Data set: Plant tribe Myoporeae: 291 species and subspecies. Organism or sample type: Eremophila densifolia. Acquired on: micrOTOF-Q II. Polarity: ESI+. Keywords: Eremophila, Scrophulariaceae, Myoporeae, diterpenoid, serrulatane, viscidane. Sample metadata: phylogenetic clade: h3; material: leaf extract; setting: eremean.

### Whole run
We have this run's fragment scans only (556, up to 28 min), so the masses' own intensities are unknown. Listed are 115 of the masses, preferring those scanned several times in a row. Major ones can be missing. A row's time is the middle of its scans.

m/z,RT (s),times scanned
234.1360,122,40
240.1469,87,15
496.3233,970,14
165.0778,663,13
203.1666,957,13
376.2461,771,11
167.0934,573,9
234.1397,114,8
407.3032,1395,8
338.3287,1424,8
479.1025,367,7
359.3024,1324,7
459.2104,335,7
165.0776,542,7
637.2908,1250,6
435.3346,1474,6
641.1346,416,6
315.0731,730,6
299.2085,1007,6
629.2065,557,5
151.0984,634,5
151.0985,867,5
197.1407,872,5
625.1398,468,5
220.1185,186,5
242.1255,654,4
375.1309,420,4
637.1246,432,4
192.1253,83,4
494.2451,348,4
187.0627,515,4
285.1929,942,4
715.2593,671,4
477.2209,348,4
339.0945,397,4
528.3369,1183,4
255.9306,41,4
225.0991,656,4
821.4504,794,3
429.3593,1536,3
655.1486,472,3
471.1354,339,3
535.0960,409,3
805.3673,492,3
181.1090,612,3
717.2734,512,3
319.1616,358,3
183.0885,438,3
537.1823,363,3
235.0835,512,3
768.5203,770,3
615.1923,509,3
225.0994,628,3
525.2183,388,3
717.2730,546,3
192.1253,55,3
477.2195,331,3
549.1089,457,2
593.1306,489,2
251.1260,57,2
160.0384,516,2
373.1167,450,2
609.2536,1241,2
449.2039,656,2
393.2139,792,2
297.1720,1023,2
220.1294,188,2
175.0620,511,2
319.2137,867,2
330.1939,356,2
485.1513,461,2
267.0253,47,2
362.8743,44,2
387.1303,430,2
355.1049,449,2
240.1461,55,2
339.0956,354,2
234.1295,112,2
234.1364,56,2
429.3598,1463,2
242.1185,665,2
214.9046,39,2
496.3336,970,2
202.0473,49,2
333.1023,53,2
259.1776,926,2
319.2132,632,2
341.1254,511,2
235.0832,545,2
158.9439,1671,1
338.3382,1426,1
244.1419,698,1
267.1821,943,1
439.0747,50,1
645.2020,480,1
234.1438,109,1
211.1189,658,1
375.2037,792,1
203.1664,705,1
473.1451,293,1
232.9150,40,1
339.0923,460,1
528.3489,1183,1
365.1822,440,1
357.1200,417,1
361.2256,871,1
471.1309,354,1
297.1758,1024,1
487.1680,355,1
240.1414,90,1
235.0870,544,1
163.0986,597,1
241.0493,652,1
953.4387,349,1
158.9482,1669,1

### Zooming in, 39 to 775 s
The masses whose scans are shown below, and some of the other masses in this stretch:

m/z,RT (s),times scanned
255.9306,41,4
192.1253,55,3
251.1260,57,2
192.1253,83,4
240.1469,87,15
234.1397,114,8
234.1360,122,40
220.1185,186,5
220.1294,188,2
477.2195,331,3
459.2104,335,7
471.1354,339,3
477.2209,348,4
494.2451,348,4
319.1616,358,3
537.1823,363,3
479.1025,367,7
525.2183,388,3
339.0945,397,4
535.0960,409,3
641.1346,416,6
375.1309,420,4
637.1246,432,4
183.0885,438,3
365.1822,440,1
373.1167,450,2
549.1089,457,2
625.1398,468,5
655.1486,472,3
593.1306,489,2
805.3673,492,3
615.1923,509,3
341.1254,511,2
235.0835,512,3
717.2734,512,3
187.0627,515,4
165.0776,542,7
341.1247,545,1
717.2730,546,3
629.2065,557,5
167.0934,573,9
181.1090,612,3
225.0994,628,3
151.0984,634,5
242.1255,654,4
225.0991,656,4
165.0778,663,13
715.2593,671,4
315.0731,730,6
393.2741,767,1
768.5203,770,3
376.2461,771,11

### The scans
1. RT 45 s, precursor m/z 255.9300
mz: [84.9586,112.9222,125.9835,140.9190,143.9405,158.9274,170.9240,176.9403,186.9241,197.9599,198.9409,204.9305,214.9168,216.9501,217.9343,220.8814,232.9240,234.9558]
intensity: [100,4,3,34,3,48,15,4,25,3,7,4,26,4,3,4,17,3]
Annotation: Likely inorganic or metal-containing ion.

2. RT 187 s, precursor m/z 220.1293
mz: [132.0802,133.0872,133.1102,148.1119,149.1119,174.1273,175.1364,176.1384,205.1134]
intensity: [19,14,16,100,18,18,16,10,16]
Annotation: Likely formula C13H17NO2 ([M+H]+, ion C13H18NO2+).
Peak formulas, by exact mass:
- m/z 132.0802 C9H10N+
- m/z 148.1119 C10H14N+
- m/z 174.1273 C12H16N+

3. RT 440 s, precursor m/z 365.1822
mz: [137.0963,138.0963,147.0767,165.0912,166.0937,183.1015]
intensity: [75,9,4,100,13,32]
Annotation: Likely formula C16H28O9 ([M+H]+, ion C16H29O9+).
Peak formulas, by exact mass:
- m/z 137.0963 C9H13O+
- m/z 165.0912 C10H13O2+
- m/z 183.1015 C10H15O3+
Ranked candidates for C16H28O9 [M+H]+:
- CC(=CCCC(C)CC(=O)O)C(=O)OCC(O)C(O)C(O)C(O)CO (in silico): 12%
- none of these: 88%

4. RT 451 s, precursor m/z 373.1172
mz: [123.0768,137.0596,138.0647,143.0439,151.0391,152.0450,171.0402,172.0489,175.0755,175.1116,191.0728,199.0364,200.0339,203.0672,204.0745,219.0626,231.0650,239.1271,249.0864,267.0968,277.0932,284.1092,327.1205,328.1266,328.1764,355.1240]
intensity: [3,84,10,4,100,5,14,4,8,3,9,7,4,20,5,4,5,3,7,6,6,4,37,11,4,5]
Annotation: Likely metal adduct ion.

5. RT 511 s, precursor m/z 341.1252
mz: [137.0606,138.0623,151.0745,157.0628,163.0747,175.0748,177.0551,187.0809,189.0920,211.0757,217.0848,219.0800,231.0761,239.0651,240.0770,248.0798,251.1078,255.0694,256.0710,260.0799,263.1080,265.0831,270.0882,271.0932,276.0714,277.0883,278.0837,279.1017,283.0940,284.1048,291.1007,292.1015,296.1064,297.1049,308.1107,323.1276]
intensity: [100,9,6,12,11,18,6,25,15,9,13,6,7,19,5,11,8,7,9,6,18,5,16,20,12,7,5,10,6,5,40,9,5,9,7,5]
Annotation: Likely metal adduct ion.

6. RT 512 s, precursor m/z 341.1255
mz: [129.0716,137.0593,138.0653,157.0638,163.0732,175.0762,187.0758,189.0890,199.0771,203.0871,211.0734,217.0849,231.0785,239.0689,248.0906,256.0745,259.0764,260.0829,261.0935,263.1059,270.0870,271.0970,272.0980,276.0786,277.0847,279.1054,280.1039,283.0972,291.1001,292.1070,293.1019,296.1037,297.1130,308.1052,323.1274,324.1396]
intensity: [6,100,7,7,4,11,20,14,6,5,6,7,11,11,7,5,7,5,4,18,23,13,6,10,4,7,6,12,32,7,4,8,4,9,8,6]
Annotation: Likely metal adduct ion.

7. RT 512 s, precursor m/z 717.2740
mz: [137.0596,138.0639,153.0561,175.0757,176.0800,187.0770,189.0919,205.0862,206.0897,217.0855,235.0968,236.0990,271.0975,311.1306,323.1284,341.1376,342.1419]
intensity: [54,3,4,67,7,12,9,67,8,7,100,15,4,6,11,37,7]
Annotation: Best ion formula, uncertain: C36H45O15+.
Peak formulas, by exact mass:
- m/z 137.0596 C8H9O2+
- m/z 175.0757 C11H11O2+
- m/z 187.0770 C12H11O2+
- m/z 189.0919 C12H13O2+
- m/z 205.0862 C12H13O3+
- m/z 217.0855 C13H13O3+
- m/z 235.0968 C13H15O4+
- m/z 323.1284 C20H19O4+
- m/z 341.1376 C20H21O5+

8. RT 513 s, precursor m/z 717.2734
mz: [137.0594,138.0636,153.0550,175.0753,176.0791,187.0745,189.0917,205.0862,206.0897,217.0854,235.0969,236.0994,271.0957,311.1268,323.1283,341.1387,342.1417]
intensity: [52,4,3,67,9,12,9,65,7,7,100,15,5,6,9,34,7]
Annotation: Best ion formula, uncertain: C36H45O15+.
Peak formulas, by exact mass:
- m/z 137.0594 C8H9O2+
- m/z 175.0753 C11H11O2+
- m/z 187.0745 C12H11O2+
- m/z 189.0917 C12H13O2+
- m/z 205.0862 C12H13O3+
- m/z 217.0854 C13H13O3+
- m/z 235.0969 C13H15O4+
- m/z 271.0957 C16H15O4+
- m/z 311.1268 C19H19O4+
- m/z 323.1283 C20H19O4+
- m/z 341.1387 C20H21O5+

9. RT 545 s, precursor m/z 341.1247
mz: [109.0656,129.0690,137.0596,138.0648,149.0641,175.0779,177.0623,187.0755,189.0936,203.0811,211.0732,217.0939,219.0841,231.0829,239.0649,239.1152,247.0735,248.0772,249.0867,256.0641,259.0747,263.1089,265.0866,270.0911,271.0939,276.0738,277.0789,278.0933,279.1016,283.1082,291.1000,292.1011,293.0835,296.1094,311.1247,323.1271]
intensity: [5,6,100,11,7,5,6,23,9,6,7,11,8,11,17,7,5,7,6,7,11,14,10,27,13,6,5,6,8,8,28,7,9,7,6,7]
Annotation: Likely metal adduct ion.

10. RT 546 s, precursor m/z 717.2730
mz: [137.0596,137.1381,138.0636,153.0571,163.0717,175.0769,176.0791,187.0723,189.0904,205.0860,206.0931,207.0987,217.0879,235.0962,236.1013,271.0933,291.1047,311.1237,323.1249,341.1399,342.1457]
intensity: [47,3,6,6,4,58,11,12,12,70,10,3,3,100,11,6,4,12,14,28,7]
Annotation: Best ion formula, uncertain: C36H45O15+.
Peak formulas, by exact mass:
- m/z 137.0596 C8H9O2+
- m/z 175.0769 C11H11O2+
- m/z 189.0904 C12H13O2+
- m/z 205.0860 C12H13O3+
- m/z 235.0962 C13H15O4+
- m/z 271.0933 C16H15O4+
- m/z 311.1237 C19H19O4+
- m/z 323.1249 C20H19O4+

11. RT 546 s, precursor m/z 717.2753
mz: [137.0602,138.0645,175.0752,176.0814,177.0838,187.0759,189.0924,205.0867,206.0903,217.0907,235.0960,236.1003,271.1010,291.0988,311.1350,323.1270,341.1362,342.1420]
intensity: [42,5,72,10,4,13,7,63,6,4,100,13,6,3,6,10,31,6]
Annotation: Best ion formula, uncertain: C36H45O15+.
Peak formulas, by exact mass:
- m/z 137.0602 C8H9O2+
- m/z 175.0752 C11H11O2+
- m/z 187.0759 C12H11O2+
- m/z 189.0924 C12H13O2+
- m/z 205.0867 C12H13O3+
- m/z 235.0960 C13H15O4+
- m/z 271.1010 C9H19O9+
- m/z 311.1350 C12H23O9+
- m/z 323.1270 C20H19O4+
- m/z 341.1362 C20H21O5+

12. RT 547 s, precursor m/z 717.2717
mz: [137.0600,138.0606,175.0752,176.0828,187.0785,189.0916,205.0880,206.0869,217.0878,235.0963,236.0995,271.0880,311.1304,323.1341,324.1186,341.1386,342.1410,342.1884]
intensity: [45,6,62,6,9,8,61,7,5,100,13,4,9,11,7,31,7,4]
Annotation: Best ion formula, uncertain: C36H45O15+.
Peak formulas, by exact mass:
- m/z 137.0600 C8H9O2+
- m/z 175.0752 C11H11O2+
- m/z 189.0916 C12H13O2+
- m/z 205.0880 C12H13O3+
- m/z 217.0878 C13H13O3+
- m/z 235.0963 C13H15O4+
- m/z 323.1341 C13H23O9+
- m/z 341.1386 C20H21O5+

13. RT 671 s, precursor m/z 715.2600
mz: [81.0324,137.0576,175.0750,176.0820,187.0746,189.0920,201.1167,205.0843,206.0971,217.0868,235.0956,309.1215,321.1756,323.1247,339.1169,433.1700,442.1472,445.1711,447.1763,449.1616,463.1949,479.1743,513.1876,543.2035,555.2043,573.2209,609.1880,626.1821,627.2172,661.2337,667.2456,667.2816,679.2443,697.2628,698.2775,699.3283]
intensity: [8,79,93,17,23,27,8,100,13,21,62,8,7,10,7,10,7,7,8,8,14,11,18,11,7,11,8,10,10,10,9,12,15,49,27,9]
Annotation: Best ion formula, uncertain: C36H43O15+.
Peak formulas, by exact mass:
- m/z 81.0324 C5H5O+
- m/z 175.0750 C11H11O2+
- m/z 187.0746 C12H11O2+
- m/z 189.0920 C12H13O2+
- m/z 205.0843 C12H13O3+
- m/z 217.0868 C13H13O3+
- m/z 235.0956 C13H15O4+
- m/z 323.1247 C20H19O4+
- m/z 339.1169 C27H15+
- m/z 433.1700 C19H29O11+
- m/z 445.1711 C20H29O11+
- m/z 447.1763 C27H27O6+
- m/z 463.1949 C24H31O9+
- m/z 543.2035 C25H35O13+
- m/z 573.2209 C26H37O14+
- m/z 609.1880 C28H33O15+
- m/z 661.2337 C36H37O12+
- m/z 667.2456 C35H39O13+
- m/z 679.2443 C36H39O13+

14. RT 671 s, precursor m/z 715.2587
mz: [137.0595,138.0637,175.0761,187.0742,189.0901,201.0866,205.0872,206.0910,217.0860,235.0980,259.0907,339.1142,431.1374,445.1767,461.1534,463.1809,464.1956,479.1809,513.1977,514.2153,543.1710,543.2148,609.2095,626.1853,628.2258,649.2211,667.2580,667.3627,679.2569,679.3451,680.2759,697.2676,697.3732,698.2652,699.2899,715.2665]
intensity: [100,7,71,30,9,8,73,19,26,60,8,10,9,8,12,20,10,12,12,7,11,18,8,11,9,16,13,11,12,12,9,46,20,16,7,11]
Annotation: Best ion formula, uncertain: C36H43O15+.
Peak formulas, by exact mass:
- m/z 137.0595 C8H9O2+
- m/z 175.0761 C11H11O2+
- m/z 187.0742 C12H11O2+
- m/z 189.0901 C12H13O2+
- m/z 205.0872 C12H13O3+
- m/z 217.0860 C13H13O3+
- m/z 235.0980 C13H15O4+
- m/z 339.1142 C27H15+
- m/z 461.1534 C16H29O15+
- m/z 463.1809 C20H31O12+
- m/z 479.1809 C20H31O13+
- m/z 513.1977 C24H33O12+
- m/z 543.1710 C24H31O14+
- m/z 649.2211 C35H37O12+
- m/z 715.2665 C36H43O15+ (precursor)

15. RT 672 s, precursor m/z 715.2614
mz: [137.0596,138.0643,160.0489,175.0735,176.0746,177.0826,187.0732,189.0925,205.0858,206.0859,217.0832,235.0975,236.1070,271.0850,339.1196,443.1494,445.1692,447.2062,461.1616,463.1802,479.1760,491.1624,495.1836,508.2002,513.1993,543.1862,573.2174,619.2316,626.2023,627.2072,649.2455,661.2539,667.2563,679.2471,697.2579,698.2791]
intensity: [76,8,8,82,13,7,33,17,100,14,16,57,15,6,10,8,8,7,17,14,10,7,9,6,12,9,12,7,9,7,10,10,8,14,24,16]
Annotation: Best ion formula, uncertain: C36H43O15+.
Peak formulas, by exact mass:
- m/z 137.0596 C8H9O2+
- m/z 175.0735 C11H11O2+
- m/z 187.0732 C12H11O2+
- m/z 189.0925 C12H13O2+
- m/z 205.0858 C12H13O3+
- m/z 217.0832 C13H13O3+
- m/z 235.0975 C13H15O4+
- m/z 479.1760 C20H31O13+
- m/z 495.1836 C24H31O11+
- m/z 513.1993 C24H33O12+
- m/z 543.1862 C28H31O11+
- m/z 619.2316 C31H39O13+
- m/z 627.2072 C32H35O13+
- m/z 649.2455 C32H41O14+
- m/z 661.2539 C33H41O14+

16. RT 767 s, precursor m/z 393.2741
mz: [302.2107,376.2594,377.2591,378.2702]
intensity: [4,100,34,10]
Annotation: Best ion formula, uncertain: C22H37N2O4+. This ion alone may not settle the call. Much of the strong signal is not assigned to this ion.

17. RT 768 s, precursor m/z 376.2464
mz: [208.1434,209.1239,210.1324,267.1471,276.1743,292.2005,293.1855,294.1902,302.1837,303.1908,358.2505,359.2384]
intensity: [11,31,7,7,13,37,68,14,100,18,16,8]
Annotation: Best ion formula, uncertain: C22H34NO4+. This scan alone may not settle the call.

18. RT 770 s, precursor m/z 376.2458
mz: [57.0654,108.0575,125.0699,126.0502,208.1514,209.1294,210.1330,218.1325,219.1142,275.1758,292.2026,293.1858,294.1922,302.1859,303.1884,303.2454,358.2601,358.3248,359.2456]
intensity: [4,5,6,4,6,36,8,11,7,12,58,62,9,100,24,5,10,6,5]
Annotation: Best ion formula, uncertain: C22H34NO4+. This scan alone may not settle the call.
Peak formulas, by exact mass:
- m/z 275.1758 C21H23+

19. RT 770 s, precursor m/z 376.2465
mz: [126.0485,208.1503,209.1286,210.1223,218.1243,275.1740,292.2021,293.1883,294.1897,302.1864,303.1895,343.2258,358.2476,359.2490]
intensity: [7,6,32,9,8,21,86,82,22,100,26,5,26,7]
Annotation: Best ion formula, uncertain: C22H34NO4+. This scan alone may not settle the call.
Peak formulas, by exact mass:
- m/z 293.1883 C21H25O+

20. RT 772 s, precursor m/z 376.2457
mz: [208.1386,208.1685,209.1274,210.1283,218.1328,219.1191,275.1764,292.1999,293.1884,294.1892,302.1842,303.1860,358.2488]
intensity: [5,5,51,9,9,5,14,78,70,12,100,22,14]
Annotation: Best ion formula, uncertain: C22H34NO4+. This scan alone may not settle the call.
Peak formulas, by exact mass:
- m/z 208.1685 C13H22NO+
- m/z 275.1764 C21H23+
- m/z 293.1884 C21H25O+

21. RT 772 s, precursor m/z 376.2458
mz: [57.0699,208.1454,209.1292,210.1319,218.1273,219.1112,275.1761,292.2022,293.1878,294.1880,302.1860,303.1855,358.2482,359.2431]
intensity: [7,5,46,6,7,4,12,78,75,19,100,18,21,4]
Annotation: Best ion formula, uncertain: C22H34NO4+. This scan alone may not settle the call.
Peak formulas, by exact mass:
- m/z 57.0699 C4H9+
- m/z 275.1761 C21H23+
- m/z 293.1878 C21H25O+
- m/z 294.1880 C20H24NO+

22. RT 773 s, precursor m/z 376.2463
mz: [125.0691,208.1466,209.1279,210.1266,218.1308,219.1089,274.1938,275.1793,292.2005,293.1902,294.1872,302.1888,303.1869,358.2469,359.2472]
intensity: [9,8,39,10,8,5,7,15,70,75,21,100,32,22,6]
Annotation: Best ion formula, uncertain: C22H34NO4+. This scan alone may not settle the call.

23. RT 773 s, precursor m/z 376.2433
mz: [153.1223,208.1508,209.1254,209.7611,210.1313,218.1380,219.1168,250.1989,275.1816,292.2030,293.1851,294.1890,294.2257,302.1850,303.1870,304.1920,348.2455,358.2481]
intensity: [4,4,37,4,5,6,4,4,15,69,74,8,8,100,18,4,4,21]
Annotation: Best ion formula, uncertain: C22H34NO4+. This scan alone may not settle the call.
Peak formulas, by exact mass:
- m/z 218.1380 C10H20NO4+
- m/z 275.1816 C21H23+

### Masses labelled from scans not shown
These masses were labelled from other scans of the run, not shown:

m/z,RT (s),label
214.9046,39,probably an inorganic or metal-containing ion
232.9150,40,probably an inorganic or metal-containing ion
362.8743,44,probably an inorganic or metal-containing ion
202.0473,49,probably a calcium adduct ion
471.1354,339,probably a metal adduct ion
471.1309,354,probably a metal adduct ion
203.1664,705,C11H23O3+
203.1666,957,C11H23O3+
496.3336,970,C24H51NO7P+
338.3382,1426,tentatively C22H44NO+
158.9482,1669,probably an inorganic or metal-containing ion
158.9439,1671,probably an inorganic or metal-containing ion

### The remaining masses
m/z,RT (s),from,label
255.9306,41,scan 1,probably an inorganic or metal-containing ion
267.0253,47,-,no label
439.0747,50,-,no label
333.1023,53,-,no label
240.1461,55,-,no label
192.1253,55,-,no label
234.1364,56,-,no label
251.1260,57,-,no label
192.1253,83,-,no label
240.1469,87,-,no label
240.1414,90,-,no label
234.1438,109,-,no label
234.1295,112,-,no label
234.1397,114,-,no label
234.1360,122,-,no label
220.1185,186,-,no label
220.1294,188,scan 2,probably C13H17NO2 [M+H]+
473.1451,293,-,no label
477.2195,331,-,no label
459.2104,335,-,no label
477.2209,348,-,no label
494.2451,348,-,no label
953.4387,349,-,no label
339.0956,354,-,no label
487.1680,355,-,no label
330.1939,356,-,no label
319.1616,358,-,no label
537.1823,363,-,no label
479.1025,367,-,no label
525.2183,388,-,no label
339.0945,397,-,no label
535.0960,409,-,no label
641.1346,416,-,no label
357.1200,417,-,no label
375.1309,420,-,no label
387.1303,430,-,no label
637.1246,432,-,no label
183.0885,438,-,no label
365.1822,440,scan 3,probably C16H28O9 [M+H]+
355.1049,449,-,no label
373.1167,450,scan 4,probably a metal adduct ion
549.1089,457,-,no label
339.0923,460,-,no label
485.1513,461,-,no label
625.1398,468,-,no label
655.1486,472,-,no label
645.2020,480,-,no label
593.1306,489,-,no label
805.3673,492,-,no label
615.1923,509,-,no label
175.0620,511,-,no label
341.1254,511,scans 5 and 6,probably a metal adduct ion
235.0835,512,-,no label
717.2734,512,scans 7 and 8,tentatively C36H45O15+
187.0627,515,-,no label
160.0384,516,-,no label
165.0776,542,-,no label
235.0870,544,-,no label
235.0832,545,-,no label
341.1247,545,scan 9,probably a metal adduct ion
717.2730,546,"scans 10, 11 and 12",tentatively C36H45O15+
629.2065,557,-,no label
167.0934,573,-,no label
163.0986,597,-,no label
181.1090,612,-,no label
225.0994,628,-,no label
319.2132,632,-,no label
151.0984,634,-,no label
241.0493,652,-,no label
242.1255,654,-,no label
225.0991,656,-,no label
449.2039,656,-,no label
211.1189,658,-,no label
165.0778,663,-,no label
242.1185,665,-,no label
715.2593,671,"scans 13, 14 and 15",tentatively C36H43O15+
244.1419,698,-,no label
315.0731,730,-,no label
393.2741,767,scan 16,tentatively C22H37N2O4+ (the spectrum may be mixed)
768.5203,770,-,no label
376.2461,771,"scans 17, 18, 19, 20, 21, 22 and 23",tentatively C22H34NO4+
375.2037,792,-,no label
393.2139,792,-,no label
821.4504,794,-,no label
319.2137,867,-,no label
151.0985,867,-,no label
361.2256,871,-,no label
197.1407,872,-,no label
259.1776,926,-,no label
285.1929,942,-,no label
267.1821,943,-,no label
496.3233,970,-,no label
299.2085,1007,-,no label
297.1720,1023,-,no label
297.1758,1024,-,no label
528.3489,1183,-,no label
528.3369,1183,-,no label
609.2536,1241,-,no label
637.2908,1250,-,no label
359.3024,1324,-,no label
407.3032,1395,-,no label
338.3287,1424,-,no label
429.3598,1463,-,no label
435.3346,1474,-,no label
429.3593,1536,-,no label